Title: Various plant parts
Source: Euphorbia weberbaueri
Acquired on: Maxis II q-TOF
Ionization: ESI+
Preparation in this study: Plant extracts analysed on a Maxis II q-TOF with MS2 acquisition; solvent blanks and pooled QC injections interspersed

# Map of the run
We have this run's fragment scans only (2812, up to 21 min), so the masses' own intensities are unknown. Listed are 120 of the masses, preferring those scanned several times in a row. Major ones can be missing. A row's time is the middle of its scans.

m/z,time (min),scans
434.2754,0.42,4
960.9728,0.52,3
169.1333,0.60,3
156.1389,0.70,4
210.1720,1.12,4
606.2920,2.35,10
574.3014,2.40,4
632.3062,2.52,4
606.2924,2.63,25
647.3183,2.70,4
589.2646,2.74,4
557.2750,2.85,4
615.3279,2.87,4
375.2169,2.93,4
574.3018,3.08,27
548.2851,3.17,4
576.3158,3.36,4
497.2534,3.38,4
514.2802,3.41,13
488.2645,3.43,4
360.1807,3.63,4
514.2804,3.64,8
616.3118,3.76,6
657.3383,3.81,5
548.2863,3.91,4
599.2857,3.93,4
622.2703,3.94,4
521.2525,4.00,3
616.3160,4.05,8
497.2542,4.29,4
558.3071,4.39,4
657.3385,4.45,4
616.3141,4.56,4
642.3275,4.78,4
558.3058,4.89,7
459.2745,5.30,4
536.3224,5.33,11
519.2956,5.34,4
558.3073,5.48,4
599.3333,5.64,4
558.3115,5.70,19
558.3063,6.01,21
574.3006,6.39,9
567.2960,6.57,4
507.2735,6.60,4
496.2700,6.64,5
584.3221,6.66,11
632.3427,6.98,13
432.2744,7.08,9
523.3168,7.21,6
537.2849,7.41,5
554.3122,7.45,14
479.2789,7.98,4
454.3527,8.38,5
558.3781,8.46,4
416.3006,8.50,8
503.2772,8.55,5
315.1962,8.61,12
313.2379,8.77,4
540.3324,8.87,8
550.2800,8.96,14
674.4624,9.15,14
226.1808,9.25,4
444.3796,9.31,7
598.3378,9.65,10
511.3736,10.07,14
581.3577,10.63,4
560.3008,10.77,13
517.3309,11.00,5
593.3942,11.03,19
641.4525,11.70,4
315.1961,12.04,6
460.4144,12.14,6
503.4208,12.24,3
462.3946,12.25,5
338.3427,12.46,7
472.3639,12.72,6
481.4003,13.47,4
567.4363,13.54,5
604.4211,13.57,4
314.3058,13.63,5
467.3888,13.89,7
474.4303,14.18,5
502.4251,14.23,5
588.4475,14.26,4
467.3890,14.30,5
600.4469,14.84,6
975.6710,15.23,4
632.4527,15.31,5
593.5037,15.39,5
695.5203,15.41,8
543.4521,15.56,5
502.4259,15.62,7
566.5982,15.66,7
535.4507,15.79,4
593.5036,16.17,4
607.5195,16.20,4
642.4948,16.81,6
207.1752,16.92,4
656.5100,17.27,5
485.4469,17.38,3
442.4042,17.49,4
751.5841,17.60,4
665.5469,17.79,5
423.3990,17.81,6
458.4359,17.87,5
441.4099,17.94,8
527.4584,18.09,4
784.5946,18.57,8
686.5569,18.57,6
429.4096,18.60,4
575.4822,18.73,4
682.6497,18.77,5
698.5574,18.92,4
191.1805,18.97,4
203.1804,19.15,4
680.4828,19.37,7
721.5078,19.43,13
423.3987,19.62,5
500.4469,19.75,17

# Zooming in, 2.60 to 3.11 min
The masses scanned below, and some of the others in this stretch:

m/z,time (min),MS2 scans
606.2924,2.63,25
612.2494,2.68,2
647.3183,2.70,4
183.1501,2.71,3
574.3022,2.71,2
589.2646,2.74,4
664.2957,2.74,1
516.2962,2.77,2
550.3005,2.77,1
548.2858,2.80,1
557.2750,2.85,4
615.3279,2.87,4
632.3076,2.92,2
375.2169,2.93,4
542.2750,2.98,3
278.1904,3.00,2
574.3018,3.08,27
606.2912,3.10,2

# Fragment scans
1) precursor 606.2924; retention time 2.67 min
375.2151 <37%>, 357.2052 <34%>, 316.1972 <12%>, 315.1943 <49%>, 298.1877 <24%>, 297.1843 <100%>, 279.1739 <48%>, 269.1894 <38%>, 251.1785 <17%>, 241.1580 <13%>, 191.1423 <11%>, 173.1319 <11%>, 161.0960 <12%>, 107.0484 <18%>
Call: Ranked ion formulas (unconfirmed): C31H44NO11+, score 0.13.

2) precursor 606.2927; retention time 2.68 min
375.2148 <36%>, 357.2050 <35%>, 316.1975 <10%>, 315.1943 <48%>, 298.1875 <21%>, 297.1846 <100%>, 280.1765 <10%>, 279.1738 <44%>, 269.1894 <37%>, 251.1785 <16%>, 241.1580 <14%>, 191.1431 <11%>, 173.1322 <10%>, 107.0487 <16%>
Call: Ranked ion formulas (unconfirmed): C31H44NO11+, score 0.11.

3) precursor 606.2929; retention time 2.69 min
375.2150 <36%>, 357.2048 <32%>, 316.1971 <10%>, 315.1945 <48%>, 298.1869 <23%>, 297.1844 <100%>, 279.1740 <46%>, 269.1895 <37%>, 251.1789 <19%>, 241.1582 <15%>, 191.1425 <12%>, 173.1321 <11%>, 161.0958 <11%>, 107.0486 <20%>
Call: Ranked ion formulas (unconfirmed): C31H44NO11+, score 0.10.

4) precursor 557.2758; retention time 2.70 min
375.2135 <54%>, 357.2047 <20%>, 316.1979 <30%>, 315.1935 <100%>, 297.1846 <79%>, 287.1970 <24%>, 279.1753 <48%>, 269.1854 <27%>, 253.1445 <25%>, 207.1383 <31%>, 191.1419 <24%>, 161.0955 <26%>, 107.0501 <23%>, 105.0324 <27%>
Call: Ion C31H41O9+, likely [M+H]+ of C31H40O9; structure open. This scan alone may not settle the call.
Fragment ions: 105.0324 = C7H5O+; 107.0501 = C7H7O+; 161.0955 = C11H13O+; 191.1419 = C13H19O+; 207.1383 = C13H19O2+; 253.1445 = C14H21O4+; 279.1753 = C20H23O+; 287.1970 = C19H27O2+; 297.1846 = C20H25O2+; 315.1935 = C20H27O3+; 357.2047 = C22H29O4+

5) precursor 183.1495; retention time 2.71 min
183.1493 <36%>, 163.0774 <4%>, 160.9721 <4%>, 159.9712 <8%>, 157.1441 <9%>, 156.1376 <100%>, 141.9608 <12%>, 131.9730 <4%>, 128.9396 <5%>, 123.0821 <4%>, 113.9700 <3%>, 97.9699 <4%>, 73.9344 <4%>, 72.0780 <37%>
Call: Best ion formula, uncertain: C10H19N2O+. This scan alone may not settle the call.
Fragment ions: 123.0821 = C8H11O+ loss of C2H8N2; 156.1376 = C9H18NO+ loss of HCN; 183.1493 = C10H19N2O+ (precursor)

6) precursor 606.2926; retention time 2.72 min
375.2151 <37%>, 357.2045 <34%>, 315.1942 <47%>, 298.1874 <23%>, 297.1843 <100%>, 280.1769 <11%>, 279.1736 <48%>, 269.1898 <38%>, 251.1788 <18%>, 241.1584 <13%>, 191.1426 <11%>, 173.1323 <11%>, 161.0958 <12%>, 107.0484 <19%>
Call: Ranked ion formulas (unconfirmed): C31H44NO11+, score 0.11.

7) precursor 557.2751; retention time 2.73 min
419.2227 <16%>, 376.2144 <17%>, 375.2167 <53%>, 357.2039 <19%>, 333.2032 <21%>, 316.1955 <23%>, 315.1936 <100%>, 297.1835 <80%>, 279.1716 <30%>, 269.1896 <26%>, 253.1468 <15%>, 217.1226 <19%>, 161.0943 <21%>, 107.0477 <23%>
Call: Ion C31H41O9+, likely [M+H]+ of C31H40O9; structure open. This scan alone may not settle the call.
Fragment ions: 107.0477 = C7H7O+; 161.0943 = C11H13O+; 217.1226 = C14H17O2+; 269.1896 = C19H25O+; 279.1716 = C20H23O+; 297.1835 = C20H25O2+; 315.1936 = C20H27O3+; 333.2032 = C20H29O4+; 357.2039 = C22H29O4+; 375.2167 = C22H31O5+

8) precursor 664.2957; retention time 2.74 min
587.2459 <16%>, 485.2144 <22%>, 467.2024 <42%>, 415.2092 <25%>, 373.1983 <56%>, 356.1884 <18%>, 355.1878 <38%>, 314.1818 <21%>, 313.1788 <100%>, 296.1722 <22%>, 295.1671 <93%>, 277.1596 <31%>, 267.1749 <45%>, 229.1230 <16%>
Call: Ion C33H46NO13+, likely [M+NH4]+ of C33H42O13; structure open.
Fragment ions: 229.1230 = C15H17O2+; 267.1749 = C19H23O+; 277.1596 = C20H21O+; 295.1671 = C20H23O2+; 313.1788 = C20H25O3+; 355.1878 = C22H27O4+; 373.1983 = C22H29O5+; 415.2092 = C24H31O6+; 467.2024 = C27H31O7+; 485.2144 = C27H33O8+; 587.2459 = C31H39O11+ loss of C2H7NO2

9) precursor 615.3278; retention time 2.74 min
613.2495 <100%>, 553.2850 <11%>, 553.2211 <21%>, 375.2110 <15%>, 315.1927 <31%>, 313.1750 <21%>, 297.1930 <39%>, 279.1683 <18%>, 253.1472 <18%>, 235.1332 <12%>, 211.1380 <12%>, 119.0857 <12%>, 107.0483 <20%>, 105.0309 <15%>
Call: Composition C33H47N2O9+; not identified further. This ion alone may not settle the call.
Fragment ions: 105.0309 = C2H5N2O3+; 107.0483 = C7H7O+; 119.0857 = C9H11+; 235.1332 = C14H19O3+; 279.1683 = C15H23N2O3+; 313.1750 = C15H25N2O5+; 375.2110 = C17H31N2O7+

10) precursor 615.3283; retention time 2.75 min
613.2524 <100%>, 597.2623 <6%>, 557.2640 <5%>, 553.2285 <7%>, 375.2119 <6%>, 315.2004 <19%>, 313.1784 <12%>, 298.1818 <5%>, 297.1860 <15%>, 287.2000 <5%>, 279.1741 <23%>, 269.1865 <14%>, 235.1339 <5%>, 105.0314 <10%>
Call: Composition C33H47N2O9+; not identified further. This ion alone may not settle the call.

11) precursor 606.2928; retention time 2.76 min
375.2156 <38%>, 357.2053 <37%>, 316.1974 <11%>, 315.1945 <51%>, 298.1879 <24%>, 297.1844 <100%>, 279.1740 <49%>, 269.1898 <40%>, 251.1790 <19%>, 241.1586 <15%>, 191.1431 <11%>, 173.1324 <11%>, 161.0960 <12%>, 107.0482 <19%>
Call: Best ion formula, uncertain: C31H44NO11+. This ion alone may not settle the call.
Fragment ions: 107.0482 = C7H7O+; 161.0960 = C11H13O+; 173.1324 = C13H17+; 191.1431 = C13H19O+; 241.1586 = C17H21O+; 251.1790 = C19H23+; 269.1898 = C19H25O+; 279.1740 = C20H23O+; 297.1844 = C20H25O2+; 315.1945 = C20H27O3+; 357.2053 = C22H29O4+; 375.2156 = C22H31O5+

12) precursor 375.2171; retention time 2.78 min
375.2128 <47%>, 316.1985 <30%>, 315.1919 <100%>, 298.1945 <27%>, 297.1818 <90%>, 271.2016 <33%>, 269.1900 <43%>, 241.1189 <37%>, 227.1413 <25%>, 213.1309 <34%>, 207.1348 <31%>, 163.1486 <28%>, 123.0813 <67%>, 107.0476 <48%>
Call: Ion C22H31O5+, likely [M+H]+ of C22H30O5; structure open.

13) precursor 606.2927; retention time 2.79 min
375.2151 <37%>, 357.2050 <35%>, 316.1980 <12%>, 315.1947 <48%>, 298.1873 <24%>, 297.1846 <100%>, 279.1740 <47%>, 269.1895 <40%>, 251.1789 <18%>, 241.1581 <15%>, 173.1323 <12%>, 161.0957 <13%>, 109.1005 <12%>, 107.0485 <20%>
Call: Best ion formula, uncertain: C31H44NO11+. This ion alone may not settle the call.
Fragment ions: 107.0485 = C7H7O+; 109.1005 = C8H13+; 161.0957 = C11H13O+; 173.1323 = C13H17+; 241.1581 = C17H21O+; 251.1789 = C19H23+; 269.1895 = C19H25O+; 279.1740 = C20H23O+; 297.1846 = C20H25O2+; 315.1947 = C20H27O3+; 357.2050 = C22H29O4+; 375.2151 = C22H31O5+

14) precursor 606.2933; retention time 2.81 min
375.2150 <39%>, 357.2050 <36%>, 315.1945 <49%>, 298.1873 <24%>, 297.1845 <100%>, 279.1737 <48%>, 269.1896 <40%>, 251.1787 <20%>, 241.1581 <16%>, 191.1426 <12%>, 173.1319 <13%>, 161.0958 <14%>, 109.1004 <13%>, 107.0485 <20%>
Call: Best ion formula, uncertain: C31H44NO11+. This ion alone may not settle the call.
Fragment ions: 107.0485 = C7H7O+; 109.1004 = C8H13+; 161.0958 = C11H13O+; 173.1319 = C13H17+; 191.1426 = C13H19O+; 241.1581 = C17H21O+; 251.1787 = C19H23+; 269.1896 = C19H25O+; 279.1737 = C20H23O+; 297.1845 = C20H25O2+; 315.1945 = C20H27O3+; 357.2050 = C22H29O4+; 375.2150 = C22H31O5+

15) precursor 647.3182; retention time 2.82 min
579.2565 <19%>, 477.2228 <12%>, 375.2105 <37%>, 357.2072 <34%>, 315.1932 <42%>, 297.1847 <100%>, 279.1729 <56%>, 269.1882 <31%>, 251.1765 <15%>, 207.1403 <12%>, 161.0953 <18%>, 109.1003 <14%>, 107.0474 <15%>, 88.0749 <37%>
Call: Precursor loses C5H8 to 579.2565. Low-mass fragments fit 88.0749 C4H10NO+.

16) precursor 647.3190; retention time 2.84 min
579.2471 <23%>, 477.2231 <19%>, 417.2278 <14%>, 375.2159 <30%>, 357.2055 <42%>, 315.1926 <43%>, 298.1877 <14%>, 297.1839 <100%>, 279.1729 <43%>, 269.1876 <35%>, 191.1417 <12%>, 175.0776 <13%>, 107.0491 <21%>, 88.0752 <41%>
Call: Low-mass fragments fit 88.0752 C4H10NO+.

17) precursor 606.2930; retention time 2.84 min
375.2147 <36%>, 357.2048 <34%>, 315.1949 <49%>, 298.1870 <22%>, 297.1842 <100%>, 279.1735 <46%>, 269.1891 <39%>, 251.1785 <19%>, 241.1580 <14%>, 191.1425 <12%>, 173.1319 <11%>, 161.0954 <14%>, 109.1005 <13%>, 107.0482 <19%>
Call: Ranked ion formulas (unconfirmed): C31H44NO11+, score 0.10.

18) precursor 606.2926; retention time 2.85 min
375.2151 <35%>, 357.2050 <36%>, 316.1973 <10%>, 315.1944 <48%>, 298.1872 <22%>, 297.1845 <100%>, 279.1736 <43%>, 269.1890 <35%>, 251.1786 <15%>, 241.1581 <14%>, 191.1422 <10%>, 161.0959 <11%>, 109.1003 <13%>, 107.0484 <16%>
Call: Ranked ion formulas (unconfirmed): C31H44NO11+, score 0.12.

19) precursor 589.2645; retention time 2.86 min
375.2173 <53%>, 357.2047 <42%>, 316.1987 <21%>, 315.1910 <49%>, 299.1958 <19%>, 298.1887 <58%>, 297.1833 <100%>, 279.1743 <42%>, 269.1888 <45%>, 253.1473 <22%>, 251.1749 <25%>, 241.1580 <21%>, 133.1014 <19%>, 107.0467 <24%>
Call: Unknown.

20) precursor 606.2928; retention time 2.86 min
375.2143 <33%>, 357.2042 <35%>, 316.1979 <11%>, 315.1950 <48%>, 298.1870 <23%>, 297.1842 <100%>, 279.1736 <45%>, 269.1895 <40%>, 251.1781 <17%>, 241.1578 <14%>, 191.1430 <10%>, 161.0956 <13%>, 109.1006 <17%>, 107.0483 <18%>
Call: Ranked ion formulas (unconfirmed): C31H44NO11+, score 0.12.

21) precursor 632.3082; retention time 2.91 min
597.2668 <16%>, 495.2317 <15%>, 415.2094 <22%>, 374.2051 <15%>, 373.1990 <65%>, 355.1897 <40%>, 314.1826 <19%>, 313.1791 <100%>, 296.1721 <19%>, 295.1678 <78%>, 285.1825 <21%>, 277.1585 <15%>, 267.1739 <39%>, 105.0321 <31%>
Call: Ion C33H46NO11+, likely [M+NH4]+ of C33H42O11; structure open. Likely class: Prenol lipids.
Fragment ions: 105.0321 = C7H5O+; 267.1739 = C19H23O+; 277.1585 = C20H21O+; 285.1825 = C19H25O2+; 295.1678 = C20H23O2+; 313.1791 = C20H25O3+; 355.1897 = C22H27O4+; 373.1990 = C22H29O5+; 415.2094 = C24H31O6+; 495.2317 = C29H35O7+; 597.2668 = C33H41O10+ loss of H2O + NH3

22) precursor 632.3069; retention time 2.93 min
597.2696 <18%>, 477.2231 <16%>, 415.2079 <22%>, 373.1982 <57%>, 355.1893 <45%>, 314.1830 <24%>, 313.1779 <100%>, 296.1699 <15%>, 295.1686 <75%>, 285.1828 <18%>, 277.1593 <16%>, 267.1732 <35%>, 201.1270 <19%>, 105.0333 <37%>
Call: Ion C33H46NO11+, likely [M+NH4]+ of C33H42O11; structure open.
Fragment ions: 105.0333 = C7H5O+; 201.1270 = C14H17O+; 267.1732 = C19H23O+; 277.1593 = C20H21O+; 285.1828 = C19H25O2+; 295.1686 = C20H23O2+; 313.1779 = C20H25O3+; 355.1893 = C22H27O4+; 373.1982 = C22H29O5+; 415.2079 = C24H31O6+; 597.2696 = C33H41O10+ loss of H2O + NH3

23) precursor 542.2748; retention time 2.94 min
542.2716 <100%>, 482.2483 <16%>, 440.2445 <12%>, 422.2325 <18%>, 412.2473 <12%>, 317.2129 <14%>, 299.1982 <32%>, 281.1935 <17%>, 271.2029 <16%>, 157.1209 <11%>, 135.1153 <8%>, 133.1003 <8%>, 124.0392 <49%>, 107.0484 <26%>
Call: Ranked ion formulas (unconfirmed): C30H40NO8+, score 0.23.

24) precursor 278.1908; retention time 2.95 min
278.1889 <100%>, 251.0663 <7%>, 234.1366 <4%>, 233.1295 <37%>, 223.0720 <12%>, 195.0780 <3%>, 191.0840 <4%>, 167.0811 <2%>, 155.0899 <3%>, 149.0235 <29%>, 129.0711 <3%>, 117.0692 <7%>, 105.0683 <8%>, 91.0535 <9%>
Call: Composition C20H24N+; not identified further. Likely class: Dibenzocycloheptenes.
Fragment ions: 91.0535 = C7H7+; 105.0683 = C8H9+; 117.0692 = C9H9+; 129.0711 = C10H9+; 191.0840 = C15H11+ loss of C5H13N; 233.1295 = C18H17+ loss of C2H7N; 278.1889 = C20H24N+ (precursor)

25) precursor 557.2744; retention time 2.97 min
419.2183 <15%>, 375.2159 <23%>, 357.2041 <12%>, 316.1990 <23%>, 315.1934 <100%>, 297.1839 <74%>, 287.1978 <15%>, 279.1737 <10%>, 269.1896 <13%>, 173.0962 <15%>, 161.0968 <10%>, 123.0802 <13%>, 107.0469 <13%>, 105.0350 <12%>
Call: Ion C31H41O9+, likely [M+H]+ of C31H40O9; structure open.
Fragment ions: 105.0350 = C7H5O+; 123.0802 = C8H11O+; 161.0968 = C11H13O+; 173.0962 = C12H13O+; 269.1896 = C19H25O+; 279.1737 = C20H23O+; 287.1978 = C19H27O2+; 297.1839 = C20H25O2+; 315.1934 = C20H27O3+; 357.2041 = C22H29O4+; 375.2159 = C22H31O5+; 419.2183 = C27H31O4+

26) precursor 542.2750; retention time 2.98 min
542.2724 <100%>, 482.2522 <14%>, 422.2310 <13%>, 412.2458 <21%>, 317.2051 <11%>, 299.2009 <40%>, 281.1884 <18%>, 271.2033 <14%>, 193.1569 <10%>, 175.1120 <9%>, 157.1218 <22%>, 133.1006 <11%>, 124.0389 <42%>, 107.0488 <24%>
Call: Precursor loses C2H4O2 to 482.2522.

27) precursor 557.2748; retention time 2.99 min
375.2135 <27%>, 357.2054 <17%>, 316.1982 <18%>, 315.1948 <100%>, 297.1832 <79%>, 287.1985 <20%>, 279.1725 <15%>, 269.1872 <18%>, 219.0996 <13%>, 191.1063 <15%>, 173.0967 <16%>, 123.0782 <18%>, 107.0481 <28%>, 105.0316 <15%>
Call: Ion C31H41O9+, likely [M+H]+ of C31H40O9; structure open.
Fragment ions: 105.0316 = C7H5O+; 107.0481 = C7H7O+; 173.0967 = C12H13O+; 191.1063 = C12H15O2+; 219.0996 = C13H15O3+; 269.1872 = C19H25O+; 279.1725 = C20H23O+; 287.1985 = C19H27O2+; 297.1832 = C20H25O2+; 315.1948 = C20H27O3+; 357.2054 = C22H29O4+

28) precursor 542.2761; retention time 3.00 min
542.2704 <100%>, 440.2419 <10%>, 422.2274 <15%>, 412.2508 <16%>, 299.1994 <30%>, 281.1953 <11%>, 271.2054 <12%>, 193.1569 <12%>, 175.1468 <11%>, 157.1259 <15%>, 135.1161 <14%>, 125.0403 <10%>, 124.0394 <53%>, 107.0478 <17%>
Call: Not annotated.

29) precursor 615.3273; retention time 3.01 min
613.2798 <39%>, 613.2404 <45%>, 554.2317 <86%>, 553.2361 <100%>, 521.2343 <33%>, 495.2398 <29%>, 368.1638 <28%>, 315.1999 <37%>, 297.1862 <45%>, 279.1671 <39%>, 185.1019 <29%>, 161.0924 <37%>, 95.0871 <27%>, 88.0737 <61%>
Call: Best ion formula, uncertain: C33H47N2O9+. This ion alone may not settle the call.
Fragment ions: 88.0737 = C4H10NO+; 95.0871 = C7H11+; 161.0924 = C6H13N2O3+; 297.1862 = C20H25O2+; 495.2398 = C29H35O7+

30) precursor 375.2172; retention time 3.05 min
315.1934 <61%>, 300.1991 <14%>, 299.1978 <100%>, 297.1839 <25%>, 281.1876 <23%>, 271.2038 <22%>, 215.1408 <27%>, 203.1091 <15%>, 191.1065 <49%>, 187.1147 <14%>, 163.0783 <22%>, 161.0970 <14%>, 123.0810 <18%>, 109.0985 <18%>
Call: Ion C22H31O5+, likely [M+H]+ of C22H30O5; structure open.
Fragment ions: 123.0810 = C8H11O+; 161.0970 = C11H13O+; 191.1065 = C12H15O2+; 215.1408 = C15H19O+; 271.2038 = C19H27O+; 281.1876 = C20H25O+ loss of C2H6O4; 297.1839 = C20H25O2+ loss of C2H6O3; 299.1978 = C20H27O2+ loss of C2H4O3; 315.1934 = C20H27O3+ loss of C2H4O2

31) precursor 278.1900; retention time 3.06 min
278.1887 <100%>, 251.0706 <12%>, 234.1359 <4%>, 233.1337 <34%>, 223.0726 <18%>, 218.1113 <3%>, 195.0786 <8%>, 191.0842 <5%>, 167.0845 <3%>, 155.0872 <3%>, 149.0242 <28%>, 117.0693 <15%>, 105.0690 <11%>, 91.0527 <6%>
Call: Composition C20H24N+; not identified further. This scan alone may not settle the call.
Fragment ions: 91.0527 = C7H7+; 105.0690 = C8H9+; 117.0693 = C9H9+; 167.0845 = C13H11+; 191.0842 = C15H11+ loss of C5H13N; 233.1337 = C18H17+ loss of C2H7N; 278.1887 = C20H24N+ (precursor)

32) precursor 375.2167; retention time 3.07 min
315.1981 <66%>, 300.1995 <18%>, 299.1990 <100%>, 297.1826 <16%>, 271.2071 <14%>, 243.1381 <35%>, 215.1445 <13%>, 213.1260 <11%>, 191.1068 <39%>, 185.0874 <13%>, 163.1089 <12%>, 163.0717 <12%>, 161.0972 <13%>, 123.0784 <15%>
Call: Ion C22H31O5+, likely [M+H]+ of C22H30O5; structure open.
Fragment ions: 123.0784 = C8H11O+; 161.0972 = C11H13O+; 191.1068 = C12H15O2+; 213.1260 = C15H17O+; 215.1445 = C15H19O+; 243.1381 = C16H19O2+; 271.2071 = C19H27O+; 297.1826 = C20H25O2+ loss of C2H6O3; 299.1990 = C20H27O2+ loss of C2H4O3; 315.1981 = C20H27O3+ loss of C2H4O2

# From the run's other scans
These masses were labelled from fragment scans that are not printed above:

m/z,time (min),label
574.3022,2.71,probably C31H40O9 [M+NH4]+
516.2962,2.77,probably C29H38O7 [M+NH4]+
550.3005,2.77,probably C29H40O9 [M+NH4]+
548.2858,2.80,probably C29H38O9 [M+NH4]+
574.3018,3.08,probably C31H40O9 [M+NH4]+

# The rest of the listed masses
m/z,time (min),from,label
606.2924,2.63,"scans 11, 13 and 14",tentatively C31H44NO11+
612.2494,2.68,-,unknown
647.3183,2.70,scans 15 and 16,unknown
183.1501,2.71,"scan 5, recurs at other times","tentatively C10H19N2O+ (perhaps background, or a peak's tail)"
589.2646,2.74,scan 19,unknown
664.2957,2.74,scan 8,probably C33H42O13 [M+NH4]+
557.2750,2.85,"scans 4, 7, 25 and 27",probably C31H40O9 [M+H]+
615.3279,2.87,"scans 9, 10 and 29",probably C33H47N2O9+
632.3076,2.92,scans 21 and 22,probably C33H42O11 [M+NH4]+
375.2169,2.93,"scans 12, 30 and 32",probably C22H30O5 [M+H]+
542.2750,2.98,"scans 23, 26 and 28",unknown
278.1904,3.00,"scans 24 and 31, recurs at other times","C20H24N+ (perhaps background, or a peak's tail)"
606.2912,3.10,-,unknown